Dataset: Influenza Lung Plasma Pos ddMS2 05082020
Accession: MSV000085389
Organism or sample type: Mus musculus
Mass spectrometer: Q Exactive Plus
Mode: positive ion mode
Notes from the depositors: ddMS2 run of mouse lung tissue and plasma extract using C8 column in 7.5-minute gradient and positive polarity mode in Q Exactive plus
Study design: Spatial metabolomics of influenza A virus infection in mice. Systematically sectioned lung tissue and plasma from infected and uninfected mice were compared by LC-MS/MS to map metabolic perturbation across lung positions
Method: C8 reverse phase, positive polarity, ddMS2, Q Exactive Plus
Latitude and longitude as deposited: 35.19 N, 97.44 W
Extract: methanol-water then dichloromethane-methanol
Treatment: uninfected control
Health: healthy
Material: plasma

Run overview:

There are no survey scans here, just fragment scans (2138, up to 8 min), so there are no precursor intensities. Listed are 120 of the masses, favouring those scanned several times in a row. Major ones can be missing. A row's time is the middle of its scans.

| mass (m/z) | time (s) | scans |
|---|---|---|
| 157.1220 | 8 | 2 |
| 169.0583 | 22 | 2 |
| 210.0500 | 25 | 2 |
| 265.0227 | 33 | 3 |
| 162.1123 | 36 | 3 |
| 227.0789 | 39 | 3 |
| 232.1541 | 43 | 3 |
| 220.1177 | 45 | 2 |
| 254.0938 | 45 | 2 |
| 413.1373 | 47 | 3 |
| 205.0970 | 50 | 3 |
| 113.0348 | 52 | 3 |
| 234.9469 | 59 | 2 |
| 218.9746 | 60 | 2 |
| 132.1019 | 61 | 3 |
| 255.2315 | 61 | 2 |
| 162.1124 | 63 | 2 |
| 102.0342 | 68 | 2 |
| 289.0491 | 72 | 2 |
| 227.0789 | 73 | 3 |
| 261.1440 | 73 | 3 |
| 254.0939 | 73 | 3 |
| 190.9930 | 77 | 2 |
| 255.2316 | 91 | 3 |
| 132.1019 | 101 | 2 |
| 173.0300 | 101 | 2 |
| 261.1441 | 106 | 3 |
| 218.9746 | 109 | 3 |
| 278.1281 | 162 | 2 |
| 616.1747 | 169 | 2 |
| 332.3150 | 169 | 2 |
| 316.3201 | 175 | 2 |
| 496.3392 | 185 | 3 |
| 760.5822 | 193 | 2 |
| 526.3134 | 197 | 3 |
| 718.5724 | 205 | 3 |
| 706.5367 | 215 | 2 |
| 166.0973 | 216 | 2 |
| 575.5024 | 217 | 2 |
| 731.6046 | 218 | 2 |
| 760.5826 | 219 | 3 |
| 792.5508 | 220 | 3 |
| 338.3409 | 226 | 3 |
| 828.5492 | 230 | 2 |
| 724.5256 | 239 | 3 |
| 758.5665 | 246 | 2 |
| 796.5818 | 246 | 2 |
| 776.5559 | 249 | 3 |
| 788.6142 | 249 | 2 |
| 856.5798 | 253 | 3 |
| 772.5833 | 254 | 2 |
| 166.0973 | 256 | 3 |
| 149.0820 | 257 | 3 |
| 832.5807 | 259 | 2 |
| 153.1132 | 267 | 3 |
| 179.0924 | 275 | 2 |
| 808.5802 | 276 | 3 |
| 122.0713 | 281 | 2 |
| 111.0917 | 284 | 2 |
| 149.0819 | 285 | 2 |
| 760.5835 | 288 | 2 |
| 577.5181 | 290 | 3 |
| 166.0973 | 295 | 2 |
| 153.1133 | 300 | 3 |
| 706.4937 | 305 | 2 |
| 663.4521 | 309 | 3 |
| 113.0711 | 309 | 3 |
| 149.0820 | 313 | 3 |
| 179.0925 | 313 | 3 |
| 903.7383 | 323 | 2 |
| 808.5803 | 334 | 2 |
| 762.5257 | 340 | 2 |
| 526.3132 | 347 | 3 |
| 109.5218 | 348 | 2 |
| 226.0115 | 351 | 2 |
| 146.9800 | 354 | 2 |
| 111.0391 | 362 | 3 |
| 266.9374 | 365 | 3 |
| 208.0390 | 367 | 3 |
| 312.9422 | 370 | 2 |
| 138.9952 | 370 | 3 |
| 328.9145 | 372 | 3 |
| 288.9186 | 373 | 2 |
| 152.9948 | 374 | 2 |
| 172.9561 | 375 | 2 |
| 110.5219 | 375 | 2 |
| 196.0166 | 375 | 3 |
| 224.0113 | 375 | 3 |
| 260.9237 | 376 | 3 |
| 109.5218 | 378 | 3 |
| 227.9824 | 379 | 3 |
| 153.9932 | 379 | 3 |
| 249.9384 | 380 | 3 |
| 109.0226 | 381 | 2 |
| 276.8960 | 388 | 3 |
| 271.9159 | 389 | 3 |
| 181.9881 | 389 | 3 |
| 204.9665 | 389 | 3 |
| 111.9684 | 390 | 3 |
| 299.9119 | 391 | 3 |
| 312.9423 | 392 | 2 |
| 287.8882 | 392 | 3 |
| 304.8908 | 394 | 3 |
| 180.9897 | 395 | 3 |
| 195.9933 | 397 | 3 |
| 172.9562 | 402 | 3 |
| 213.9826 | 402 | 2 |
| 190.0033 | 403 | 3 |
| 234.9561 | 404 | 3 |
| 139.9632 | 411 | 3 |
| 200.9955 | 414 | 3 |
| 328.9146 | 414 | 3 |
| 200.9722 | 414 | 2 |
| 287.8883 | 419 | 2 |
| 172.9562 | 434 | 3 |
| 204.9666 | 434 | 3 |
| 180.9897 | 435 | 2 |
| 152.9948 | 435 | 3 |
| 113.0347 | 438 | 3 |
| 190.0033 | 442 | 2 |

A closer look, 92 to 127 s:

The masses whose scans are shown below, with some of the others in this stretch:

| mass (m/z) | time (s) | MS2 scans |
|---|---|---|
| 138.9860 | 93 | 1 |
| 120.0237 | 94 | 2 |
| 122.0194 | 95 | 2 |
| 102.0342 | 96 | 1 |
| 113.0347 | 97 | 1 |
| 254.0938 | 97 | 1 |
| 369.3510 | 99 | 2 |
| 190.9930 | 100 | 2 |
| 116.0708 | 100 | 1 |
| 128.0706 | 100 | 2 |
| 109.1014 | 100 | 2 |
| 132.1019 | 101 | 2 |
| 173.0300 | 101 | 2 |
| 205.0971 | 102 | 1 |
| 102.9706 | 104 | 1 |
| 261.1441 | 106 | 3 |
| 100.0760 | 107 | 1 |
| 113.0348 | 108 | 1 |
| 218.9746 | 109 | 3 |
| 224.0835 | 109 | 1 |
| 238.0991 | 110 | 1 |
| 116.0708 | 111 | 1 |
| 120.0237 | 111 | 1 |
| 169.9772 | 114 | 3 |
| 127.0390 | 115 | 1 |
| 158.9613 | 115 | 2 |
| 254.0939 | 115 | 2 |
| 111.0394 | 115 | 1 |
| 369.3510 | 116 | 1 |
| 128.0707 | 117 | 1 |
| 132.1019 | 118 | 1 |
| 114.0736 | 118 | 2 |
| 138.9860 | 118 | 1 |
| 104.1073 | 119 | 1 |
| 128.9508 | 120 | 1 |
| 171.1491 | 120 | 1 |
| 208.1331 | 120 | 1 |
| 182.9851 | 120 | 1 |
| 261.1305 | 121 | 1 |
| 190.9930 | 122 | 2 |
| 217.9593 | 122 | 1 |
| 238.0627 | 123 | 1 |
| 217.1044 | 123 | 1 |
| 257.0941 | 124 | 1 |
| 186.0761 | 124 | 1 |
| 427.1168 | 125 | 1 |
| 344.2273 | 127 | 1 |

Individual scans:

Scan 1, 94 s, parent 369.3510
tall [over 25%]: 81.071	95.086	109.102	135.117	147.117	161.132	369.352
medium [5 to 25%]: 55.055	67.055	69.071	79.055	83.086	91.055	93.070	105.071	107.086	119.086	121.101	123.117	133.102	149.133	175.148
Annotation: Composition C27H45+; not identified further. (p = 1.00). Class: Steroids and steroid derivatives.
Assigned peaks: 55.055 C4H7+; 67.055 C5H7+; 69.071 C5H9+; 79.055 C6H7+; 81.071 C6H9+; 83.086 C6H11+; 91.055 C7H7+; 93.070 C7H9+; 95.086 C7H11+; 105.071 C8H9+; 107.086 C8H11+; 109.102 C8H13+; 119.086 C9H11+; 121.101 C9H13+; 123.117 C9H15+; 133.102 C10H13+; 135.117 C10H15+; 147.117 C11H15+; 149.133 C11H17+; 161.132 C12H17+; 175.148 C13H19+; 369.352 precursor

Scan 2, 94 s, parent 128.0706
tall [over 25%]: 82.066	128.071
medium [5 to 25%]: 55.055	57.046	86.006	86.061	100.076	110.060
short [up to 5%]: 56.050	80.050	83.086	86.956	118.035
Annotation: Composition C6H10NO2+; not identified further. (p = 1.00).
Assigned peaks: 55.055 C4H7+; 82.066 C5H8N+; 86.061 C4H8NO+; 100.076 C5H10NO+; 110.060 C6H8NO+; 128.071 precursor

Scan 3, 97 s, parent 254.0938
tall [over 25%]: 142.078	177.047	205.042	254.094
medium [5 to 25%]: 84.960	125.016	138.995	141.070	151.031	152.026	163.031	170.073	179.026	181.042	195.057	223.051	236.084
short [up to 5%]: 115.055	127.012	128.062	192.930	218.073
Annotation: C13H17ClNO2+; most likely C13H16ClNO2 as [M+H]+. No structure assigned. (p = 0.95).
Assigned peaks: 115.055 C9H7+; 125.016 C7H6Cl+; 128.062 C10H8+•; 138.995 C7H4ClO+; 141.070 C11H9+; 142.078 C11H10+•; 151.031 C9H8Cl+; 152.026 C8H7ClN+; 163.031 C10H8Cl+; 170.073 C9H13ClN+; 177.047 C11H10Cl+; 179.026 C10H8ClO+; 181.042 C10H10ClO+; 195.057 C11H12ClO+; 205.042 C12H10ClO+; 218.073 C13H13ClN+; 236.084 C13H15ClNO+; 254.094 precursor
Ranked candidates for C13H16ClNO2 [M+H]+: Cyclohexanone, 2-(2-chlorophenyl)-6-hydroxy-2-(methylamino), CNC1(c2ccccc2Cl)CCCC(O)C1=O 0.29; CNC1(c2ccccc2Cl)CCC(O)CC1=O 0.18; 4-Hydroxyketamine, CNC1(c2ccccc2Cl)CC(O)CCC1=O 0.13; something else 0.40

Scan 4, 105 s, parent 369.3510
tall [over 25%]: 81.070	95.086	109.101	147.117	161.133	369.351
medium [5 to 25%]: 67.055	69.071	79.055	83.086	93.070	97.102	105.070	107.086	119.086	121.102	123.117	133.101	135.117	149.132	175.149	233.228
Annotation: Composition C27H45+; not identified further. (p = 1.00). Class: Steroids and steroid derivatives.
Assigned peaks: 67.055 C5H7+; 69.071 C5H9+; 79.055 C6H7+; 81.070 C6H9+; 83.086 C6H11+; 93.070 C7H9+; 95.086 C7H11+; 97.102 C7H13+; 105.070 C8H9+; 107.086 C8H11+; 109.101 C8H13+; 119.086 C9H11+; 121.102 C9H13+; 123.117 C9H15+; 133.101 C10H13+; 135.117 C10H15+; 147.117 C11H15+; 149.132 C11H17+; 161.133 C12H17+; 175.149 C13H19+; 233.228 C17H29+; 369.351 precursor

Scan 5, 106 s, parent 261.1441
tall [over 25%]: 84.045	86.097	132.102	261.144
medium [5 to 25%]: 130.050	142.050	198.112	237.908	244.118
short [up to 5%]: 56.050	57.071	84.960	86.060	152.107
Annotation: Neutral formula C11H20N2O5 ([M+H]+); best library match gamma-Glutamylleucine, SMILES CC(C)CC(N=C(O)CCC(N)C(=O)O)C(=O)O. Isomers are not excluded. Compound class: Carboxylic acids and derivatives.
Assigned peaks: 56.050 C3H6N+; 84.045 C4H6NO+; 86.060 C4H8NO+; 86.097 C5H12N+; 130.050 C5H8NO3+; 132.102 C6H14NO2+; 142.050 C6H8NO3+; 152.107 C9H14NO+; 198.112 C10H16NO3+; 244.118 C11H18NO5+; 261.144 precursor

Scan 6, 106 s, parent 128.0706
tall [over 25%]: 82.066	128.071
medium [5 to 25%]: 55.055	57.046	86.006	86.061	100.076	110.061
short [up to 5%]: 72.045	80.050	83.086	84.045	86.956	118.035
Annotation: Composition C6H10NO2+; not identified further. (p = 1.00).
Assigned peaks: 55.055 C4H7+; 82.066 C5H8N+; 86.061 C4H8NO+; 100.076 C5H10NO+; 110.061 C6H8NO+; 128.071 precursor

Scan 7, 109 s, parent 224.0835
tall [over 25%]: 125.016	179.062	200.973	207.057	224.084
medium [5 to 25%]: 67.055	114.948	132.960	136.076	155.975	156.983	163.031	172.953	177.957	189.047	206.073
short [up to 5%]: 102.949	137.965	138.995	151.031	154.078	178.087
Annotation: [M+H]+ of C12H14ClNO: Norketamine, NC1(c2ccccc2Cl)CCCCC1=O. (p = 0.97). Class: Benzene and substituted derivatives.
Assigned peaks: 67.055 C5H7+; 125.016 C7H6Cl+ chlorobenzyl; 136.076 C8H10NO+; 151.031 C9H8Cl+; 163.031 C10H8Cl+; 179.062 C11H12Cl+; 189.047 C12H10Cl+; 206.073 C12H13ClN+; 207.057 C12H12ClO+; 224.084 precursor
Ranked candidates for C12H14ClNO [M+H]+: Norketamine, NC1(c2ccccc2Cl)CCCCC1=O 0.97; something else 0.03

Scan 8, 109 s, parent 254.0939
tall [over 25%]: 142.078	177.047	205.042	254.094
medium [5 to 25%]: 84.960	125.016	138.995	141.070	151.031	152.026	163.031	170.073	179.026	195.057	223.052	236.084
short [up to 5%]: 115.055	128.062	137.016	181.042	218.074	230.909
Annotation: C13H17ClNO2+; most likely C13H16ClNO2 as [M+H]+. No structure assigned. (p = 0.95).
Assigned peaks: 115.055 C9H7+; 125.016 C7H6Cl+; 128.062 C10H8+•; 137.016 C8H6Cl+; 138.995 C7H4ClO+; 141.070 C11H9+; 142.078 C11H10+•; 151.031 C9H8Cl+; 152.026 C8H7ClN+; 163.031 C10H8Cl+; 170.073 C9H13ClN+; 177.047 C11H10Cl+; 179.026 C10H8ClO+; 181.042 C10H10ClO+; 195.057 C11H12ClO+; 205.042 C12H10ClO+; 218.074 C13H13ClN+; 223.052 C12H12ClO2+; 236.084 C13H15ClNO+; 254.094 precursor
Ranked candidates for C13H16ClNO2 [M+H]+: Cyclohexanone, 2-(2-chlorophenyl)-6-hydroxy-2-(methylamino), CNC1(c2ccccc2Cl)CCCC(O)C1=O 0.29; CNC1(c2ccccc2Cl)CCC(O)CC1=O 0.18; 4-Hydroxyketamine, CNC1(c2ccccc2Cl)CC(O)CCC1=O 0.13; something else 0.40

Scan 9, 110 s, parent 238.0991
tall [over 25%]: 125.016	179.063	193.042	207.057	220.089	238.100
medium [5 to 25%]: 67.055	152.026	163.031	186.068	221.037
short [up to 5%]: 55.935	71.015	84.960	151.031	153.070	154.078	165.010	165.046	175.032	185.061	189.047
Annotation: C13H16ClNO, [M+H]+: Ketamine or an isomer (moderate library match). CNC1(c2ccccc2Cl)CCCCC1=O. Compound class: Benzenoids / Benzene and substituted derivatives.
Assigned peaks: 67.055 C5H7+; 125.016 C7H6Cl+; 151.031 C9H8Cl+; 152.026 C8H7ClN+; 163.031 C10H8Cl+; 165.010 C9H6ClO+; 165.046 C10H10Cl+; 179.063 C11H12Cl+; 189.047 C12H10Cl+; 207.057 C12H12ClO+; 220.089 C13H15ClN+; 238.100 precursor

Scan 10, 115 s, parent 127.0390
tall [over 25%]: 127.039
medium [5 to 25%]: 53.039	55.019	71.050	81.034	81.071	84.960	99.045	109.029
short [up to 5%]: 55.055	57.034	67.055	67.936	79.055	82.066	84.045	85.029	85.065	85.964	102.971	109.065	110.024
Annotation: Composition C6H7O3+; not identified further. (p = 1.00).
Assigned peaks: 53.039 C4H5+; 55.019 C3H3O+; 55.055 C4H7+; 57.034 C3H5O+; 71.050 C4H7O+; 81.034 C5H5O+; 85.029 C4H5O2+; 99.045 C5H7O2+; 109.029 C6H5O2+; 127.039 precursor

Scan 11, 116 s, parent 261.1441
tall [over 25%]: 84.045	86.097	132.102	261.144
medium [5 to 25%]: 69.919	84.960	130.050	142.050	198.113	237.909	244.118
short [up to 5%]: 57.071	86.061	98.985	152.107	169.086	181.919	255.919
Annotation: gamma-Glutamylleucine, C11H20N2O5, [M+H]+, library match (level 2). SMILES CC(C)CC(N=C(O)CCC(N)C(=O)O)C(=O)O Regioisomers cannot be ruled out by MS2. Class: Carboxylic acids and derivatives.
Assigned peaks: 84.045 C4H6NO+; 86.061 C4H8NO+; 86.097 C5H12N+; 130.050 C5H8NO3+; 132.102 C6H14NO2+; 142.050 C6H8NO3+; 152.107 C9H14NO+; 169.086 C9H13O3+; 198.113 C10H16NO3+; 244.118 C11H18NO5+; 261.144 precursor

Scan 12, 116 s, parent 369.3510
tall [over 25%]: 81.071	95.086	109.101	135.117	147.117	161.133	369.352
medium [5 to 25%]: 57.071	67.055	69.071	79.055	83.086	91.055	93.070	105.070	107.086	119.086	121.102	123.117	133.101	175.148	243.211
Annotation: Composition C27H45+; not identified further. (p = 1.00). Class: Steroids and steroid derivatives.
Assigned peaks: 57.071 C4H9+; 67.055 C5H7+; 69.071 C5H9+; 79.055 C6H7+; 81.071 C6H9+; 83.086 C6H11+; 91.055 C7H7+; 93.070 C7H9+; 95.086 C7H11+; 105.070 C8H9+; 107.086 C8H11+; 109.101 C8H13+; 119.086 C9H11+; 121.102 C9H13+; 123.117 C9H15+; 133.101 C10H13+; 135.117 C10H15+; 147.117 C11H15+; 161.133 C12H17+; 175.148 C13H19+; 243.211 C18H27+; 369.352 precursor

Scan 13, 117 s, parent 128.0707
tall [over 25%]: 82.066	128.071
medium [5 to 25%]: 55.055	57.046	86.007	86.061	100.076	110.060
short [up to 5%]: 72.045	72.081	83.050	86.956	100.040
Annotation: Composition C6H10NO2+; not identified further. (p = 1.00).
Assigned peaks: 55.055 C4H7+; 82.066 C5H8N+; 86.061 C4H8NO+; 100.076 C5H10NO+; 110.060 C6H8NO+; 128.071 precursor

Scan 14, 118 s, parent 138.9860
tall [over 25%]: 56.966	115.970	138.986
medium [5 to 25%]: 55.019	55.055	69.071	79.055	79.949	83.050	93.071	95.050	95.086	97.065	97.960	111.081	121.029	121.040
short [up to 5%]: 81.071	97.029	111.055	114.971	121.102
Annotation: No formula scored well. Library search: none.

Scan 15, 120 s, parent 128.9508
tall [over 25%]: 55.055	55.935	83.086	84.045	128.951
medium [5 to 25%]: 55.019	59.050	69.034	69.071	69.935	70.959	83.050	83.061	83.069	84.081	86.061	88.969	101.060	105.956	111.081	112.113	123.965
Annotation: No formula scored well. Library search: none.

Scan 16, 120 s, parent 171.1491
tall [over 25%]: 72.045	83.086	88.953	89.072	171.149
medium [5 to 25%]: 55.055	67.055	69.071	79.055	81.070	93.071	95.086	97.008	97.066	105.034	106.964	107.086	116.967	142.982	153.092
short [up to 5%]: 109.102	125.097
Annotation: C9H19N2O+; most likely C9H18N2O as [M+H]+. No structure assigned. (p = 0.89).
Assigned peaks: 55.055 C4H7+; 67.055 C5H7+; 69.071 C5H9+; 72.045 C3H6NO+; 79.055 C6H7+; 81.070 C6H9+; 83.086 C6H11+; 89.072 C3H9N2O+; 93.071 C7H9+; 95.086 C7H11+; 97.066 C6H9O+; 107.086 C8H11+; 109.102 C8H13+; 125.097 C8H13O+; 171.149 precursor
Ranked candidates for C9H18N2O [M+H]+: 3-Cyclohexyl-1,1-dimethylurea, CN(C)C(=O)NC1CCCCC1 0.39; something else 0.61

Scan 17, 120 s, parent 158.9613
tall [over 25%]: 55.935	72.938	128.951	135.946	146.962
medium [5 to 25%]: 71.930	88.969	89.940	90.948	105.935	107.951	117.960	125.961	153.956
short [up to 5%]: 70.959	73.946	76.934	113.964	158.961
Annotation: Likely inorganic or metal-containing ion. (p = 0.80)

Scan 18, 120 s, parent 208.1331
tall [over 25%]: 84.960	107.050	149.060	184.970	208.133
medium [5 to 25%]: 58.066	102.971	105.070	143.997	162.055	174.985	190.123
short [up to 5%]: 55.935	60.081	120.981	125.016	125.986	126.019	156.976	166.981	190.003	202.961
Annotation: Composition C12H18NO2+; not identified further. This scan alone may not settle the call.

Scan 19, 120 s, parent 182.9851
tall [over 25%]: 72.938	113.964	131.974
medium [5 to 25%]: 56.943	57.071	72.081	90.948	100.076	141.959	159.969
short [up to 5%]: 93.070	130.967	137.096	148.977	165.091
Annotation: Likely inorganic or metal-containing ion. (p = 0.80)

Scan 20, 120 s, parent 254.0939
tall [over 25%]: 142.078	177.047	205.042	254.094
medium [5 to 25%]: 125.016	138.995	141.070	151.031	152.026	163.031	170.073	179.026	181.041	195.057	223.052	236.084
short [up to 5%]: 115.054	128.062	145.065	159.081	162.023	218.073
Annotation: C13H17ClNO2+; most likely C13H16ClNO2 as [M+H]+. No structure assigned. (p = 0.95).
Assigned peaks: 115.054 C9H7+; 125.016 C7H6Cl+; 128.062 C10H8+•; 138.995 C7H4ClO+; 141.070 C11H9+; 142.078 C11H10+•; 145.065 C10H9O+; 151.031 C9H8Cl+; 152.026 C8H7ClN+; 159.081 C11H11O+; 163.031 C10H8Cl+; 170.073 C12H10O+•; 177.047 C11H10Cl+; 179.026 C10H8ClO+; 181.041 C10H10ClO+; 195.057 C11H12ClO+; 205.042 C12H10ClO+; 218.073 C13H13ClN+; 223.052 C12H12ClO2+; 236.084 C13H15ClNO+; 254.094 precursor
Ranked candidates for C13H16ClNO2 [M+H]+: Cyclohexanone, 2-(2-chlorophenyl)-6-hydroxy-2-(methylamino), CNC1(c2ccccc2Cl)CCCC(O)C1=O 0.29; CNC1(c2ccccc2Cl)CCC(O)CC1=O 0.18; 4-Hydroxyketamine, CNC1(c2ccccc2Cl)CC(O)CCC1=O 0.13; something else 0.40

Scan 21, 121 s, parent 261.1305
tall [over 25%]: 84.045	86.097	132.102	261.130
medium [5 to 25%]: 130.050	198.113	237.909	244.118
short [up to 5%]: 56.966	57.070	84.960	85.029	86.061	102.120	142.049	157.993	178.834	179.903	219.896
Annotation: Likely inorganic or metal-containing ion. This scan alone may not settle the call. (p = 0.78)

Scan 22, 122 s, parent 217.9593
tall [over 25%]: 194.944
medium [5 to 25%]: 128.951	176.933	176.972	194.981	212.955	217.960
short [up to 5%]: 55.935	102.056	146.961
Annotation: Likely inorganic or metal-containing ion. (p = 0.80)

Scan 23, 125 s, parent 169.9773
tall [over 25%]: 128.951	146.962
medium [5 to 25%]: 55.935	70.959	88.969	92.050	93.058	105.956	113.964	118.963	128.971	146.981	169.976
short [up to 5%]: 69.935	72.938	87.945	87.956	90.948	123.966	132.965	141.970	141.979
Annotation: Likely inorganic or metal-containing ion. (p = 0.80)

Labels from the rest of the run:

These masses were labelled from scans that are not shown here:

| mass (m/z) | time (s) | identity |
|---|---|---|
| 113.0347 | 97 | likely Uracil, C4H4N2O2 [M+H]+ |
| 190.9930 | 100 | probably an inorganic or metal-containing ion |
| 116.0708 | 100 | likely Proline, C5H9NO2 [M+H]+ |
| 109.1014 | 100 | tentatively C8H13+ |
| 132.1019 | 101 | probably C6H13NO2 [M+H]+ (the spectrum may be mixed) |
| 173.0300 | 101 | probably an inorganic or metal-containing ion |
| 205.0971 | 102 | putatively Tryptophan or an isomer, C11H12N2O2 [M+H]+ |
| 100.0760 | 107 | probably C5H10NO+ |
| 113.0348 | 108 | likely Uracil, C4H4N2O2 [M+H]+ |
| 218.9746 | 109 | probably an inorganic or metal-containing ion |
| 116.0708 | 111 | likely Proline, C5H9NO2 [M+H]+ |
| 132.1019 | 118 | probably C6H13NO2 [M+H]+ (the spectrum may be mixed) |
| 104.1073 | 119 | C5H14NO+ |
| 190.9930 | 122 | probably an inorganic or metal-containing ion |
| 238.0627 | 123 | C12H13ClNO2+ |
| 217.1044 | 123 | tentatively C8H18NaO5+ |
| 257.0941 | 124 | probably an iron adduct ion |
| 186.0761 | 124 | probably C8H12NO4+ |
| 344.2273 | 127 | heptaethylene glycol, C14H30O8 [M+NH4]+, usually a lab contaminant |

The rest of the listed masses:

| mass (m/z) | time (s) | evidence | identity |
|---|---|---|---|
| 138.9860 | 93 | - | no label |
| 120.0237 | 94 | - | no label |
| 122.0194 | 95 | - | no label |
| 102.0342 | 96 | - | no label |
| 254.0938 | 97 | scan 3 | probably C13H16ClNO2 [M+H]+ |
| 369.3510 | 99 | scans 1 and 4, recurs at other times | C27H45+ (perhaps background, or a peak's tail) |
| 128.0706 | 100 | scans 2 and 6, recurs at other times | C6H10NO2+ (perhaps background, or a peak's tail) |
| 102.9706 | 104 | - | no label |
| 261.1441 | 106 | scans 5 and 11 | putatively gamma-Glutamylleucine or an isomer, C11H20N2O5 [M+H]+ |
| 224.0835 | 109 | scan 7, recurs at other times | Norketamine, C12H14ClNO [M+H]+ (perhaps background, or a peak's tail) |
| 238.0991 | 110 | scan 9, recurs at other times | tentatively Ketamine or an isomer, C13H16ClNO [M+H]+ (perhaps background, or a peak's tail) |
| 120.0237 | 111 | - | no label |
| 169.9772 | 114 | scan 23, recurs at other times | probably an inorganic or metal-containing ion (perhaps background, or a peak's tail) |
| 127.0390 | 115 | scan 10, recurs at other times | C6H7O3+ (perhaps background, or a peak's tail) |
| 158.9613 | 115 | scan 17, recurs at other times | probably an inorganic or metal-containing ion (perhaps background, or a peak's tail) |
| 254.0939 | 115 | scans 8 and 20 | probably C13H16ClNO2 [M+H]+ |
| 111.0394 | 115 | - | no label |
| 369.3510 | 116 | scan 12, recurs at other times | C27H45+ (perhaps background, or a peak's tail) |
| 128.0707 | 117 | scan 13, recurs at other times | C6H10NO2+ (perhaps background, or a peak's tail) |
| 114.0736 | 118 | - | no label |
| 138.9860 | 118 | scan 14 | no label |
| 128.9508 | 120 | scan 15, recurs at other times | no label (perhaps background, or a peak's tail) |
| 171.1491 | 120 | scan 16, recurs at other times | probably C9H18N2O [M+H]+ (perhaps background, or a peak's tail) |
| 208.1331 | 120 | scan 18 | probably C12H18NO2+ |
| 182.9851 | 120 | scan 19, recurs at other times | probably an inorganic or metal-containing ion (perhaps background, or a peak's tail) |
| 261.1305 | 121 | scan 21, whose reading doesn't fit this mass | no label |
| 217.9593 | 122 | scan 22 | probably an inorganic or metal-containing ion |
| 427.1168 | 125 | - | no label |